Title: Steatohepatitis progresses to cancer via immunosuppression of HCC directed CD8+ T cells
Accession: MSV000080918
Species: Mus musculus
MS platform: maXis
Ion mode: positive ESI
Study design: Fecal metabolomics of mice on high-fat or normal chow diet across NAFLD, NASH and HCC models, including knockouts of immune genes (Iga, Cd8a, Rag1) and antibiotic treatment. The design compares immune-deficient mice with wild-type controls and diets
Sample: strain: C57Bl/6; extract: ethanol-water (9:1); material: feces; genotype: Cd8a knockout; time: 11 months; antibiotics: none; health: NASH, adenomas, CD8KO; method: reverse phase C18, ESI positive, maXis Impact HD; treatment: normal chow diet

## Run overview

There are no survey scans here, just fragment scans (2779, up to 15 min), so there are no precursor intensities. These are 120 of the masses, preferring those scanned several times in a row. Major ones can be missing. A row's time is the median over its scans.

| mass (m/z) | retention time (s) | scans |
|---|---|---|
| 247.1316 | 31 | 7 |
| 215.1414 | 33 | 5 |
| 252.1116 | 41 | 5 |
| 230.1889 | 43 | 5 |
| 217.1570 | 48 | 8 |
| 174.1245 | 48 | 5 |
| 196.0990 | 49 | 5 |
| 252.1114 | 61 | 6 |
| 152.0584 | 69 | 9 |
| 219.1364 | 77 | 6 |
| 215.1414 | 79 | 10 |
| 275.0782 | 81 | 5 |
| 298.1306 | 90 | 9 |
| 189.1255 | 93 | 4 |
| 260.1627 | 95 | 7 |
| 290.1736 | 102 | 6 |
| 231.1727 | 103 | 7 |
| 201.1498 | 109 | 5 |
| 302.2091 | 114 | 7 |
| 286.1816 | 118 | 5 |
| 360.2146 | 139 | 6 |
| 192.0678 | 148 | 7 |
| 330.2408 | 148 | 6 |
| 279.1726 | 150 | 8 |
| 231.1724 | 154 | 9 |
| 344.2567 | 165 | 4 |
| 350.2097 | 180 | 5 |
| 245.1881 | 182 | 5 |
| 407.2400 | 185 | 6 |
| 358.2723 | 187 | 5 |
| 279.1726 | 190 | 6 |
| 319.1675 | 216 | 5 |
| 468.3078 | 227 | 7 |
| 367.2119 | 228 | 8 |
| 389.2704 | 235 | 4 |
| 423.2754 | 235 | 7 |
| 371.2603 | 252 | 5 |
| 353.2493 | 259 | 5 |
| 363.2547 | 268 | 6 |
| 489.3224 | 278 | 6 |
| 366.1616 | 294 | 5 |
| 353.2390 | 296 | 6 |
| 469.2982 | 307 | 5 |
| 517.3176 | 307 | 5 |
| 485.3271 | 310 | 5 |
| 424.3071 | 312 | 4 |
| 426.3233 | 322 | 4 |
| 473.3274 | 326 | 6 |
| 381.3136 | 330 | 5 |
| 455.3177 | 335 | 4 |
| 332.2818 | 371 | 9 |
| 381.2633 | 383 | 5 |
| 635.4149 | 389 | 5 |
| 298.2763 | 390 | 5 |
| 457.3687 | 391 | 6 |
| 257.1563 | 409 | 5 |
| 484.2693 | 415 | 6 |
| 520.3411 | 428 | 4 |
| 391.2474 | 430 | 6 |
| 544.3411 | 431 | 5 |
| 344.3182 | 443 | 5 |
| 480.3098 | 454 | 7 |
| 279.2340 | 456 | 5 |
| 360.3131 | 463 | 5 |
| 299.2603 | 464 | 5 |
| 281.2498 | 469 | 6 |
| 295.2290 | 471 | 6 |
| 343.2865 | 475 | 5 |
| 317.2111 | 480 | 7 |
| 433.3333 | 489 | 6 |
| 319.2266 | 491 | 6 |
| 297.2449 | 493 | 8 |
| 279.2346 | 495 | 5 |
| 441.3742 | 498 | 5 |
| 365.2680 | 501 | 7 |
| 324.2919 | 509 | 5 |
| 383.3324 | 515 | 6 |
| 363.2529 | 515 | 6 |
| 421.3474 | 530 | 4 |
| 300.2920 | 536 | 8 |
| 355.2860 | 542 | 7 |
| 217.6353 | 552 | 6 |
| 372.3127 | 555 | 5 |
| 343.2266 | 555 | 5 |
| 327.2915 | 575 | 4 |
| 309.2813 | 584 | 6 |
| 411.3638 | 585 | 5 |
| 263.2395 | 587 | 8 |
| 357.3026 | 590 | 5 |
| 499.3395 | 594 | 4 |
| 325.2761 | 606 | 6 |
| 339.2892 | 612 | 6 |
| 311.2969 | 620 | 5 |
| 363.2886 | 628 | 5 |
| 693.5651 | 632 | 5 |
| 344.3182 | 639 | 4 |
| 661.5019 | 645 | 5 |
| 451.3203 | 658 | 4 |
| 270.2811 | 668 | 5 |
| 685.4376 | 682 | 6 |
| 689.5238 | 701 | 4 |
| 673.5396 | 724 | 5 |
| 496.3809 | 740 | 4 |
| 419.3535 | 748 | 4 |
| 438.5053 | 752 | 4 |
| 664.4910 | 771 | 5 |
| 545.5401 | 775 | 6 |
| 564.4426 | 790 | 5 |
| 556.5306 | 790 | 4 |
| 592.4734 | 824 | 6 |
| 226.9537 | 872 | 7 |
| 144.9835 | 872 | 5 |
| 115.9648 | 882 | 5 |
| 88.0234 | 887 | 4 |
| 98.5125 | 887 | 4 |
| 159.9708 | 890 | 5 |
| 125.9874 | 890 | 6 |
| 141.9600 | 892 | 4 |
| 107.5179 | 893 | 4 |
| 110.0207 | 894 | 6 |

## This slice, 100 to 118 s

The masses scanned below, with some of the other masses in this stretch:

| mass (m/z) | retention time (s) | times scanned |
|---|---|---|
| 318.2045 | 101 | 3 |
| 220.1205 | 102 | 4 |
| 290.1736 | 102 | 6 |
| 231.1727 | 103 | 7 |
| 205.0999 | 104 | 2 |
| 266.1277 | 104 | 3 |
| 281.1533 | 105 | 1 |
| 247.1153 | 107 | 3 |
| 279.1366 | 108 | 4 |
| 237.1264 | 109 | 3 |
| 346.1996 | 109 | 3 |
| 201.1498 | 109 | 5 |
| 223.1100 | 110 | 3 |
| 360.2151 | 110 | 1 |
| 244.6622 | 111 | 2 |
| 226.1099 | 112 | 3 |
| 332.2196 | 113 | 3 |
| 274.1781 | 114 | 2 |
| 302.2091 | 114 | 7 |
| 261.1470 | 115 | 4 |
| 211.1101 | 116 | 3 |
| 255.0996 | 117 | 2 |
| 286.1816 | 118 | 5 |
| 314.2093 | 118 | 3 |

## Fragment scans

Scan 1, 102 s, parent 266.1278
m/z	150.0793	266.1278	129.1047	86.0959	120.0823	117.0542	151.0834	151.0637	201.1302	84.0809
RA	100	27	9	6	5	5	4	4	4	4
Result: Likely formula C11H15N5O3 ([M+H]+, ion C11H16N5O3+).
Ranked candidates for C11H15N5O3 [M+H]+:
N6-Methyl-deoxyadenosine, CNc1ncnc2c1ncn2C1CC(O)C(CO)O1, p=0.21
none of these, p=0.79
Assigned peaks:
86.0959 C5H12N+ (loss of C6H4N4O3)
120.0823 C8H10N+ (loss of C3H6N4O3)
266.1278 C11H16N5O3+ (precursor)

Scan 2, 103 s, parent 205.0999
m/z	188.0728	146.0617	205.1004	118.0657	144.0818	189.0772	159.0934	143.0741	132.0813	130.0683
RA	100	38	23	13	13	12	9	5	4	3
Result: Likely Tryptophan, NC(Cc1c[nH]c2ccccc12)C(=O)O (C11H12N2O2, [M+H]+). Class: Indoles and derivatives.
Ranked candidates for C11H12N2O2 [M+H]+:
Tryptophan, NC(Cc1c[nH]c2ccccc12)C(=O)O, p=0.84
none of these, p=0.16
Assigned peaks:
118.0657 C8H8N+ from *c1c[nH]c2ccccc12
144.0818 C10H10N+ (loss of CH3NO2)
146.0617 C9H8NO+ (loss of C2H5NO)
159.0934 C10H11N2+ tryptophan immonium
188.0728 C11H10NO2+ (loss of NH3)
205.1004 C11H13N2O2+ (precursor)

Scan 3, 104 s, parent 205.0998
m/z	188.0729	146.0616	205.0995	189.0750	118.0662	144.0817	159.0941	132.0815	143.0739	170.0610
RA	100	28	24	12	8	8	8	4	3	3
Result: Likely Tryptophan, NC(Cc1c[nH]c2ccccc12)C(=O)O (C11H12N2O2, [M+H]+). Class: Indoles and derivatives.
Ranked candidates for C11H12N2O2 [M+H]+:
Tryptophan, NC(Cc1c[nH]c2ccccc12)C(=O)O, p=0.84
none of these, p=0.16
Assigned peaks:
118.0662 C8H8N+ from *c1c[nH]c2ccccc12
144.0817 C10H10N+ (loss of CH3NO2)
146.0616 C9H8NO+ (loss of C2H5NO)
188.0729 C11H10NO2+ (loss of NH3)
205.0995 C11H13N2O2+ (precursor)

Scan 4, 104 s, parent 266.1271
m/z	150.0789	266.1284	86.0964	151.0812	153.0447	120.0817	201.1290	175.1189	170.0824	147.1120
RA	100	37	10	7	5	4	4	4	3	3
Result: Likely formula C11H15N5O3 ([M+H]+, ion C11H16N5O3+).
Ranked candidates for C11H15N5O3 [M+H]+:
N6-Methyl-deoxyadenosine, CNc1ncnc2c1ncn2C1CC(O)C(CO)O1, p=0.21
none of these, p=0.79
Assigned peaks:
86.0964 C5H12N+ (loss of C6H4N4O3)
120.0817 C8H10N+ (loss of C3H6N4O3)
150.0789 C6H8N5+ (loss of C5H8O3)
266.1284 C11H16N5O3+ (precursor)

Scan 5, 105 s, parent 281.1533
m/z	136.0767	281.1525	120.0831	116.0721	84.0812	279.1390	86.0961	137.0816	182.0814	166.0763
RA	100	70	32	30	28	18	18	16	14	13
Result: Fragments with one fitting formula: 116.0721 C5H10NO2+, 86.0961 C5H12N+, 84.0812 C5H10N+. Possible markers: 86.0961 (leucine or isoleucine immonium), 84.0812 (lysine or pipecolate immonium).

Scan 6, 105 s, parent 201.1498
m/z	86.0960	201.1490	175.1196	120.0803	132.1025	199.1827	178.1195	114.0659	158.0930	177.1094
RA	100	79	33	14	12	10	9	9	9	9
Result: No annotation.

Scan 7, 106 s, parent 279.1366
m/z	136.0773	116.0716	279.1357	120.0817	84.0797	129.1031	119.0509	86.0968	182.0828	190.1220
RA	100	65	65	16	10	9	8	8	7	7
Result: [M+H]+ of C14H18N2O4; a weak lead is tyrosyl-proline, NC(Cc1ccc(O)cc1)C(=O)N1CCCC1C(=O)O or something close to it.
Ranked candidates for C14H18N2O4 [M+H]+:
tyrosyl-proline, NC(Cc1ccc(O)cc1)C(=O)N1CCCC1C(=O)O, p=0.22
none of these, p=0.78
Assigned peaks:
86.0968 C5H12N+ (loss of C9H7NO4)
116.0716 C5H10NO2+ (loss of C9H9NO2)
119.0509 C8H7O+ (loss of C6H12N2O3)
120.0817 C8H10N+ (loss of C6H9NO4)
129.1031 C6H13N2O+ (loss of C8H6O3)
136.0773 C8H10NO+ (loss of C6H9NO3)
182.0828 C9H12NO3+ (loss of C5H7NO)
279.1357 C14H19N2O4+ (precursor)

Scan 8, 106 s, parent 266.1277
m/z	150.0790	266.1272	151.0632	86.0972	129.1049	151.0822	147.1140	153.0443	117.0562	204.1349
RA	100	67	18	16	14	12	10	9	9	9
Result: Ion formula probably C11H16N5O3+. This scan alone may not settle the call.
Ranked candidates for C11H15N5O3 [M+H]+:
N6-Methyl-deoxyadenosine, CNc1ncnc2c1ncn2C1CC(O)C(CO)O1, p=0.19
2-(hydroxymethyl)-5-(6-imino-1-methylpurin-9-yl)oxolan-3-ol, Cn1cnc2c(ncn2C2CC(O)C(CO)O2)c1=N, p=0.06
2-(hydroxymethyl)-5-(6-imino-3-methylpurin-9-yl)oxolan-3-ol, Cn1cnc(=N)c2ncn(C3CC(O)C(CO)O3)c21, p=0.05
none of these, p=0.70
Assigned peaks:
86.0972 C5H12N+ (loss of C6H4N4O3)
117.0562 C5H9O3+ (loss of C6H7N5)
150.0790 C6H8N5+ (loss of C5H8O3)
151.0632 C6H7N4O+ (loss of C5H9NO2)
266.1272 C11H16N5O3+ (precursor)

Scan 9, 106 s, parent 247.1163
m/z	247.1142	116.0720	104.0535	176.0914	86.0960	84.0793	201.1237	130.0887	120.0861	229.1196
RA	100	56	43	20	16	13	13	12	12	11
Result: Fragments with one fitting formula: 116.0720 C5H10NO2+, 86.0960 C5H12N+. Possible markers: 86.0960 (leucine or isoleucine immonium).

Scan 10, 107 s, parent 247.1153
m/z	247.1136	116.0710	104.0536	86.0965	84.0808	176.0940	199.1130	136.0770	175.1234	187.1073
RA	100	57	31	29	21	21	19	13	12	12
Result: Neutral losses: CH4S to 199.1130. Fragments with one fitting formula: 116.0710 C5H10NO2+, 86.0965 C5H12N+, 84.0808 C5H10N+. Possible markers: 86.0965 (leucine or isoleucine immonium), 84.0808 (lysine or pipecolate immonium).

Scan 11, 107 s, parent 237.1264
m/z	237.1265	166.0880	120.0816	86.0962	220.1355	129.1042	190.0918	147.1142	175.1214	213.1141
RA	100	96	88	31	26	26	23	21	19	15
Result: Fragments with one fitting formula: 129.1042 C6H13N2O+, 86.0962 C5H12N+. Possible markers: 86.0962 (leucine or isoleucine immonium).

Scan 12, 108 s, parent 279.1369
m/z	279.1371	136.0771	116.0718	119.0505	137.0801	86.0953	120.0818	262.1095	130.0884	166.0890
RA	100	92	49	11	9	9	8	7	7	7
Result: [M+H]+ of C14H18N2O4; probably tyrosyl-proline, NC(Cc1ccc(O)cc1)C(=O)N1CCCC1C(=O)O or a near isomer.
Assigned peaks:
116.0718 C5H10NO2+ (loss of C9H9NO2)
119.0505 C8H7O+ (loss of C6H12N2O3)
120.0818 C8H10N+ (loss of C6H9NO4)
136.0771 C8H10NO+ (loss of C6H9NO3)
262.1095 C14H16NO4+ (loss of NH3)
279.1371 C14H19N2O4+ (precursor)

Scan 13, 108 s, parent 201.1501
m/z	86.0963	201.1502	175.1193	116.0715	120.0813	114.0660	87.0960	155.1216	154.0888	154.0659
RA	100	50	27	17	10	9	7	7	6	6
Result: No confident match or formula.

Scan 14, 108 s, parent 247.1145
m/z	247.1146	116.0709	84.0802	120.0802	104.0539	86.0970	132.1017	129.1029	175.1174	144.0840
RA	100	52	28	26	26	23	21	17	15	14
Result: Fragments with one fitting formula: 84.0802 C5H10N+. Possible markers: 84.0802 (lysine or pipecolate immonium).

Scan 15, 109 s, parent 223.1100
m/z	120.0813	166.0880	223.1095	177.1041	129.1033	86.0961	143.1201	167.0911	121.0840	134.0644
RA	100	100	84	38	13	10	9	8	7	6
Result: [M+H]+ of C11H14N2O3; probably Glycyl-phenylalanine, NCC(=O)NC(Cc1ccccc1)C(=O)O or a near isomer. Class: Carboxylic acids and derivatives.
Assigned peaks:
86.0961 C5H12N+ (loss of C6H3NO3)
120.0813 C8H10N+ (loss of C3H5NO3)
166.0880 C9H12NO2+ (loss of C2H3NO)
177.1041 C10H13N2O+ (loss of CH2O2)
223.1095 C11H15N2O3+ (precursor)

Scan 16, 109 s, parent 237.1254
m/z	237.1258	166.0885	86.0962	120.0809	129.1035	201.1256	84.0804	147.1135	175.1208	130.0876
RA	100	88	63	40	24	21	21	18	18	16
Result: Likely formula C12H16N2O3 ([M+H]+, ion C12H17N2O3+).
Ranked candidates for C12H16N2O3 [M+H]+:
Ala-phe, CC(N)C(=O)NC(Cc1ccccc1)C(=O)O, p=0.20
beta-Ala-Phe, NCCC(=O)NC(Cc1ccccc1)C(=O)O, p=0.06
none of these, p=0.74
Assigned peaks:
84.0804 C5H10N+ (loss of C7H7NO3)
86.0962 C5H12N+ (loss of C7H5NO3)
120.0809 C8H10N+ (loss of C4H7NO3)
129.1035 C6H13N2O+ (loss of C6H4O2)
130.0876 C6H12NO2+ (loss of C6H5NO)
166.0885 C9H12NO2+ (loss of C3H5NO)
237.1258 C12H17N2O3+ (precursor)

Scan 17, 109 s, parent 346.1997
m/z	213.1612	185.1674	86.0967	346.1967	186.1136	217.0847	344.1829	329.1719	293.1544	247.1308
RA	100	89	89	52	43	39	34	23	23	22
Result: Likely formula C15H27N3O6 ([M+H]+, ion C15H28N3O6+).
Assigned peaks:
86.0967 C5H12N+
186.1136 C9H16NO3+ (loss of C6H12N2O3)
213.1612 C11H21N2O2+ (loss of C4H7NO4)
217.0847 C8H13N2O5+ (loss of C7H15NO)
247.1308 C10H19N2O5+ (loss of C5H9NO)
329.1719 C15H25N2O6+ (loss of NH3)
346.1967 C15H28N3O6+ (precursor)

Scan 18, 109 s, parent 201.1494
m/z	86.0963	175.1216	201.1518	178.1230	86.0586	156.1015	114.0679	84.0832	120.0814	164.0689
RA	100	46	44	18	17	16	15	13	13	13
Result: No annotation.

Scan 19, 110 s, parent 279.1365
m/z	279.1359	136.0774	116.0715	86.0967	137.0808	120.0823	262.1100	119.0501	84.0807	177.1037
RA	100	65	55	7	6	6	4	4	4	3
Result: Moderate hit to tyrosyl-proline, NC(Cc1ccc(O)cc1)C(=O)N1CCCC1C(=O)O; C14H18N2O4 as [M+H]+. The formula is firmer than the structure.
Assigned peaks:
84.0807 C5H10N+ (loss of C9H9NO4)
86.0967 C5H12N+ (loss of C9H7NO4)
116.0715 C5H10NO2+ (loss of C9H9NO2)
119.0501 C8H7O+ (loss of C6H12N2O3)
120.0823 C8H10N+ (loss of C6H9NO4)
136.0774 C8H10NO+ (loss of C6H9NO3)
262.1100 C14H16NO4+ (loss of NH3)
279.1359 C14H19N2O4+ (precursor)

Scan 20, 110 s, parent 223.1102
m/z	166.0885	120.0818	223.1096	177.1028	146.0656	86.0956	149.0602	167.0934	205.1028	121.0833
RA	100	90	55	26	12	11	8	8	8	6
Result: [M+H]+ of C11H14N2O3; probably Glycyl-phenylalanine, NCC(=O)NC(Cc1ccccc1)C(=O)O or a near isomer. Class: Carboxylic acids and derivatives.
Assigned peaks:
86.0956 C5H12N+ (loss of C6H3NO3)
120.0818 C8H10N+ (loss of C3H5NO3)
149.0602 C9H9O2+ (loss of C2H6N2O)
166.0885 C9H12NO2+ (loss of C2H3NO)
177.1028 C10H13N2O+ (loss of CH2O2)
223.1096 C11H15N2O3+ (precursor)

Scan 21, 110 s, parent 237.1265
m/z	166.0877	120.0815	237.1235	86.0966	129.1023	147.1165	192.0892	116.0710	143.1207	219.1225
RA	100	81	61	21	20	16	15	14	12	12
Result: Fragments with one fitting formula: 116.0710 C5H10NO2+, 86.0966 C5H12N+. Possible markers: 86.0966 (leucine or isoleucine immonium).

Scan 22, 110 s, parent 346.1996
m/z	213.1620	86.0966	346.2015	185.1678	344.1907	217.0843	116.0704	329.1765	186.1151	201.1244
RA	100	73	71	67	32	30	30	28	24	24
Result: Likely formula C15H27N3O6 ([M+H]+, ion C15H28N3O6+). This scan alone may not settle the call.
Assigned peaks:
86.0966 C5H12N+
116.0704 C5H10NO2+
201.1244 C9H17N2O3+ (loss of C6H11NO3)
213.1620 C11H21N2O2+ (loss of C4H7NO4)
217.0843 C8H13N2O5+ (loss of C7H15NO)
346.2015 C15H28N3O6+ (precursor)

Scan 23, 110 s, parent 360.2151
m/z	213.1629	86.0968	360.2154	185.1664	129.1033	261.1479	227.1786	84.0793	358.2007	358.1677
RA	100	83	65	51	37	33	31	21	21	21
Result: Ion formula probably C16H30N3O6+.
Ranked candidates for C16H29N3O6 [M+H]+:
Leu-Val-Glu, CC(C)CC(N)C(=O)NC(C(=O)NC(CCC(=O)O)C(=O)O)C(C)C, p=0.14
Val-Leu-Glu, CC(C)CC(NC(=O)C(N)C(C)C)C(=O)NC(CCC(=O)O)C(=O)O, p=0.10
Ile-Val-Glu, CCC(C)C(N)C(=O)NC(C(=O)NC(CCC(=O)O)C(=O)O)C(C)C, p=0.06
Val-Ile-Glu, CCC(C)C(NC(=O)C(N)C(C)C)C(=O)NC(CCC(=O)O)C(=O)O, p=0.04
none of these, p=0.66
Assigned peaks:
86.0968 C5H12N+
129.1033 C6H13N2O+
185.1664 C10H21N2O+ (loss of C6H9NO5)
360.2154 C16H30N3O6+ (precursor)

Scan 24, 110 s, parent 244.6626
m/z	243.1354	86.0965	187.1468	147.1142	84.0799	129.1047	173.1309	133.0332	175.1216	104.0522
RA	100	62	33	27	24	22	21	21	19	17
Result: Unknown.

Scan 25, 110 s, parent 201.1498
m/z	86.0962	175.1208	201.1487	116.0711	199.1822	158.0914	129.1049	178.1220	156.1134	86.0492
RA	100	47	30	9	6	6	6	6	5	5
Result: No annotation.

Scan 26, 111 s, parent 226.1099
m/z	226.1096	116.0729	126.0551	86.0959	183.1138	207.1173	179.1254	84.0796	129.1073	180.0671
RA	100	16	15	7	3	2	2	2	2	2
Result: The ion is C11H16NO4+. This scan alone may not settle the call.

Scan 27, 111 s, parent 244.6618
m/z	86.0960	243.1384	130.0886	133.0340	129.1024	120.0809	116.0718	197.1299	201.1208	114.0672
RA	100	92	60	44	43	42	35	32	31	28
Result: Unassigned.

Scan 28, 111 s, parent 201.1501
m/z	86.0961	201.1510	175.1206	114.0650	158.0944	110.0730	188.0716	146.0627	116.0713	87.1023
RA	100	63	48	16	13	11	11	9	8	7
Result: Not annotated.

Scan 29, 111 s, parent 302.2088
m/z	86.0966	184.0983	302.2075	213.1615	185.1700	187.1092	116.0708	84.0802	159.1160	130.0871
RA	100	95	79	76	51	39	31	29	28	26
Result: Ion formula probably C14H28N3O4+. This scan alone may not settle the call.
Assigned peaks:
84.0802 C5H10N+
86.0966 C5H12N+
116.0708 C5H10NO2+ (loss of C9H18N2O2)
130.0871 C6H12NO2+ (loss of C8H16N2O2)
184.0983 C9H14NO3+ (loss of C5H14N2O)
187.1092 C8H15N2O3+ (loss of C6H13NO)
213.1615 C11H21N2O2+ (loss of C3H7NO2)
302.2075 C14H28N3O4+ (precursor)

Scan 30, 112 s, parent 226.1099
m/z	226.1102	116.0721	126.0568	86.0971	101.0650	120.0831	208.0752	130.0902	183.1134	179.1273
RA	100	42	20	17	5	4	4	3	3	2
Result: The ion is C11H16NO4+.
Assigned peaks:
86.0971 C5H12N+ (loss of C6H4O4)
116.0721 C5H10NO2+ (loss of C6H6O2)
126.0568 C6H8NO2+ (loss of C5H8O2)
226.1102 C11H16NO4+ (precursor)

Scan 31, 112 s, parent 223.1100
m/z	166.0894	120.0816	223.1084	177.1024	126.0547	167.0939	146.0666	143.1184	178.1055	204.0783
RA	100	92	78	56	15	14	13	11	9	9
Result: Ion formula probably C11H15N2O3+. This scan alone may not settle the call.
Assigned peaks:
120.0816 C8H10N+ (loss of C3H5NO3)
126.0547 C6H8NO2+ (loss of C5H7NO)
177.1024 C10H13N2O+ (loss of CH2O2)
223.1084 C11H15N2O3+ (precursor)

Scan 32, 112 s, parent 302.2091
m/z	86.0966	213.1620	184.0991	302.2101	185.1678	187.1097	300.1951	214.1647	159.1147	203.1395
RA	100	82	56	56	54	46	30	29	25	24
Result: Ion formula probably C14H28N3O4+.
Ranked candidates for C14H27N3O4 [M+H]+:
Leu-Val-Ala, CC(C)CC(N)C(=O)NC(C(=O)NC(C)C(=O)O)C(C)C, p=0.05
Ile-Val-Ala, CCC(C)C(N)C(=O)NC(C(=O)NC(C)C(=O)O)C(C)C, p=0.04
CC(C)CC(N)C(=O)NCC(=O)NC(CC(C)C)C(=O)O, p=0.04
none of these, p=0.87
Assigned peaks:
86.0966 C5H12N+
159.1147 C7H15N2O2+ (loss of C7H13NO2)
184.0991 C9H14NO3+ (loss of C5H14N2O)
187.1097 C8H15N2O3+ (loss of C6H13NO)
203.1395 C9H19N2O3+ (loss of C5H9NO)
213.1620 C11H21N2O2+ (loss of C3H7NO2)
302.2101 C14H28N3O4+ (precursor)

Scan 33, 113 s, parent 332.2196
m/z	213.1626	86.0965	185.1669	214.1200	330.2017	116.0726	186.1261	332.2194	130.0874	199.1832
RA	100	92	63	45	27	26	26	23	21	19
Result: Ion formula probably C15H30N3O5+.
Assigned peaks:
86.0965 C5H12N+
130.0874 C6H12NO2+
185.1669 C10H21N2O+ (loss of C5H9NO4)
199.1832 C11H23N2O+ (loss of C4H7NO4)
213.1626 C11H21N2O2+ (loss of C4H9NO3)
214.1200 C9H16N3O3+ (loss of C6H14O2)
332.2194 C15H30N3O5+ (precursor)

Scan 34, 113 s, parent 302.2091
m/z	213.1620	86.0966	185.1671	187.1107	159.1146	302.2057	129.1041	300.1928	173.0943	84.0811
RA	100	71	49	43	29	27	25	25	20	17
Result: Likely formula C14H27N3O4 ([M+H]+, ion C14H28N3O4+).
Assigned peaks:
84.0811 C5H10N+
86.0966 C5H12N+
129.1041 C6H13N2O+ (loss of C8H15NO3)
159.1146 C7H15N2O2+ (loss of C7H13NO2)
173.0943 C7H13N2O3+ (loss of C7H15NO)
185.1671 C10H21N2O+ (loss of C4H7NO3)
213.1620 C11H21N2O2+ (loss of C3H7NO2)
302.2057 C14H28N3O4+ (precursor)

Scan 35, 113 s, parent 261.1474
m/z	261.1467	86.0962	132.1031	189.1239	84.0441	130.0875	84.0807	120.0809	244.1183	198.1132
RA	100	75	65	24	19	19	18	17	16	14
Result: Likely formula C11H20N2O5 ([M+H]+, ion C11H21N2O5+).
Ranked candidates for C11H20N2O5 [M+H]+:
gamma-Glutamylleucine, CC(C)CC(NC(=O)CCC(N)C(=O)O)C(=O)O, p=0.19
gamma-Glu-Ile, CCC(C)C(NC(=O)CCC(N)C(=O)O)C(=O)O, p=0.19
2-[[(4S)-4-amino-4-carboxybutanoyl]amino]hexanoic acid, CCCCC(NC(=O)CCC(N)C(=O)O)C(=O)O, p=0.06
none of these, p=0.56
Assigned peaks:
84.0441 C4H6NO+ (loss of C7H15NO4)
84.0807 C5H10N+ (loss of C6H11NO5)
86.0962 C5H12N+ (loss of C6H9NO5)
120.0809 C8H10N+
130.0875 C6H12NO2+ (loss of C5H9NO3)
132.1031 C6H14NO2+ (loss of C5H7NO3)
189.1239 C8H17N2O3+ (loss of C3H4O2)
198.1132 C10H16NO3+ (loss of CH5NO2)
244.1183 C11H18NO5+ (loss of NH3)
261.1467 C11H21N2O5+ (precursor)

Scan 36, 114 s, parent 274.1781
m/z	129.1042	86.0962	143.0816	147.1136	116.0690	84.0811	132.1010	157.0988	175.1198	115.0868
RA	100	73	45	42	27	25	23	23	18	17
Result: Likely formula C12H23N3O4 ([M+H]+, ion C12H24N3O4+).
Assigned peaks:
84.0811 C5H10N+ (loss of C7H14N2O4)
86.0962 C5H12N+ (loss of C7H12N2O4)
115.0868 C5H11N2O+ (loss of C7H13NO3)
129.1042 C6H13N2O+ (loss of C6H11NO3)
143.0816 C6H11N2O2+ (loss of C6H13NO2)
147.1136 C6H15N2O2+ (loss of C6H9NO2)
157.0988 C7H13N2O2+ (loss of C5H11NO2)

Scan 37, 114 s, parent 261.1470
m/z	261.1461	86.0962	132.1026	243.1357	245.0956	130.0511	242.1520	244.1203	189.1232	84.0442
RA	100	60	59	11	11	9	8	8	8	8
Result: Tentative: gamma-Glutamylleucine (C11H20N2O5, [M+H]+), N(=C(O)CCC(N)C(=O)O)C(CC(C)C)C(=O)O, or a close isomer.
Assigned peaks:
84.0442 C4H6NO+ (loss of C7H15NO4)
86.0962 C5H12N+ (loss of C6H9NO5)
130.0511 C5H8NO3+ (loss of C6H13NO2)
132.1026 C6H14NO2+ (loss of C5H7NO3)
243.1357 C11H19N2O4+ (loss of H2O)
244.1203 C11H18NO5+ (loss of NH3)
261.1461 C11H21N2O5+ (precursor)

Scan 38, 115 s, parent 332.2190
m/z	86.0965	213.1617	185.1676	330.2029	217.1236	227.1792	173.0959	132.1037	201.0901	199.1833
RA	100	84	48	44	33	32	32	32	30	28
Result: Ion formula probably C15H30N3O5+.
Ranked candidates for C15H29N3O5 [M+H]+:
Leu-Ser-Leu, CC(C)CC(N)C(=O)NC(CO)C(=O)NC(CC(C)C)C(=O)O, p=0.05
Ile-Leu-Ser, CCC(C)C(N)C(=O)NC(CC(C)C)C(=O)NC(CO)C(=O)O, p=0.04
Leu-Val-Thr, CC(C)CC(N)C(=O)NC(C(=O)NC(C(=O)O)C(C)O)C(C)C, p=0.04
Ser-Ile-Ile, CCC(C)C(NC(=O)C(NC(=O)C(N)CO)C(C)CC)C(=O)O, p=0.03
none of these, p=0.84
Assigned peaks:
86.0965 C5H12N+
132.1037 C6H14NO2+
213.1617 C11H21N2O2+ (loss of C4H9NO3)
217.1236 C14H17O2+

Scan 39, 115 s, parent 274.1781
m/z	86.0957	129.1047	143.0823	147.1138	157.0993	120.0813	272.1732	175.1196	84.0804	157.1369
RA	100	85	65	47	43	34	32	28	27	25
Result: Fragments with one fitting formula: 120.0813 C8H10N+, 86.0957 C5H12N+, 84.0804 C5H10N+. Possible markers: 120.0813 (phenylalanine immonium), 86.0957 (leucine or isoleucine immonium), 84.0804 (lysine or pipecolate immonium).

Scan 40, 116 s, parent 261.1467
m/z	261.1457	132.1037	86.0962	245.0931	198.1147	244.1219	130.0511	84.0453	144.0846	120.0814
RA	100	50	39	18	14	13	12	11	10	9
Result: [M+H]+ of C11H20N2O5; probably gamma-Glutamylleucine, CC(C)CC(NC(=O)CCC(N)C(=O)O)C(=O)O or a near isomer. Class: Carboxylic acids and derivatives.
Ranked candidates for C11H20N2O5 [M+H]+:
gamma-Glutamylleucine, CC(C)CC(NC(=O)CCC(N)C(=O)O)C(=O)O, p=0.35
gamma-Glu-Ile, CCC(C)C(NC(=O)CCC(N)C(=O)O)C(=O)O, p=0.22
2-[[(4S)-4-amino-4-carboxybutanoyl]amino]hexanoic acid, CCCCC(NC(=O)CCC(N)C(=O)O)C(=O)O, p=0.06
none of these, p=0.37
Assigned peaks:
84.0453 C4H6NO+ (loss of C7H15NO4)
86.0962 C5H12N+ (loss of C6H9NO5)
120.0814 C8H10N+
130.0511 C5H8NO3+ (loss of C6H13NO2)
132.1037 C6H14NO2+ (loss of C5H7NO3)
198.1147 C10H16NO3+ (loss of CH5NO2)
261.1457 C11H21N2O5+ (precursor)

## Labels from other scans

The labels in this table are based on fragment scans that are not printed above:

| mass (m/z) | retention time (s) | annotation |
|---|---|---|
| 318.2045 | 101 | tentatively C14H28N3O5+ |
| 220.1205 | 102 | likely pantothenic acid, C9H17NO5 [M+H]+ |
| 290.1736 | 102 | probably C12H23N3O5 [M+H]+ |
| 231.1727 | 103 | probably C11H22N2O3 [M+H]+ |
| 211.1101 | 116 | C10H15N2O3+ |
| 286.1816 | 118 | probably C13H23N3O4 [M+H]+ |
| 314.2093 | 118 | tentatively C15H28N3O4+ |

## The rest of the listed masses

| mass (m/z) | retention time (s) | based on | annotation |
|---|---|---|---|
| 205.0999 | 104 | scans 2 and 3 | likely Tryptophan, C11H12N2O2 [M+H]+ |
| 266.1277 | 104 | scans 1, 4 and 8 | probably C11H15N5O3 [M+H]+ |
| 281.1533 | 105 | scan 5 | not assigned |
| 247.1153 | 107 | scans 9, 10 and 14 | not assigned |
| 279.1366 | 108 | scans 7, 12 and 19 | likely tyrosyl-proline or an isomer, C14H18N2O4 [M+H]+ |
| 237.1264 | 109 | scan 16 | probably C12H16N2O3 [M+H]+ |
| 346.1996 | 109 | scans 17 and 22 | probably C15H27N3O6 [M+H]+ |
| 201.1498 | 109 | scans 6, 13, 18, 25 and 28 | not assigned |
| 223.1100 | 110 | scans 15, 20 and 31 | likely Glycyl-phenylalanine or an isomer, C11H14N2O3 [M+H]+ |
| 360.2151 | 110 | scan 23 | tentatively C16H30N3O6+ |
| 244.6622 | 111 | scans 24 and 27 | not assigned |
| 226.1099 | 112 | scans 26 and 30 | probably C11H16NO4+ |
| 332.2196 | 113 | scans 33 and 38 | tentatively C15H30N3O5+ |
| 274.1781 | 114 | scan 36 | probably C12H23N3O4 [M+H]+ |
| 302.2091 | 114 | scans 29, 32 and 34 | probably C14H27N3O4 [M+H]+ |
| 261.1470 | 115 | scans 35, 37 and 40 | likely gamma-Glutamylleucine or an isomer, C11H20N2O5 [M+H]+ |
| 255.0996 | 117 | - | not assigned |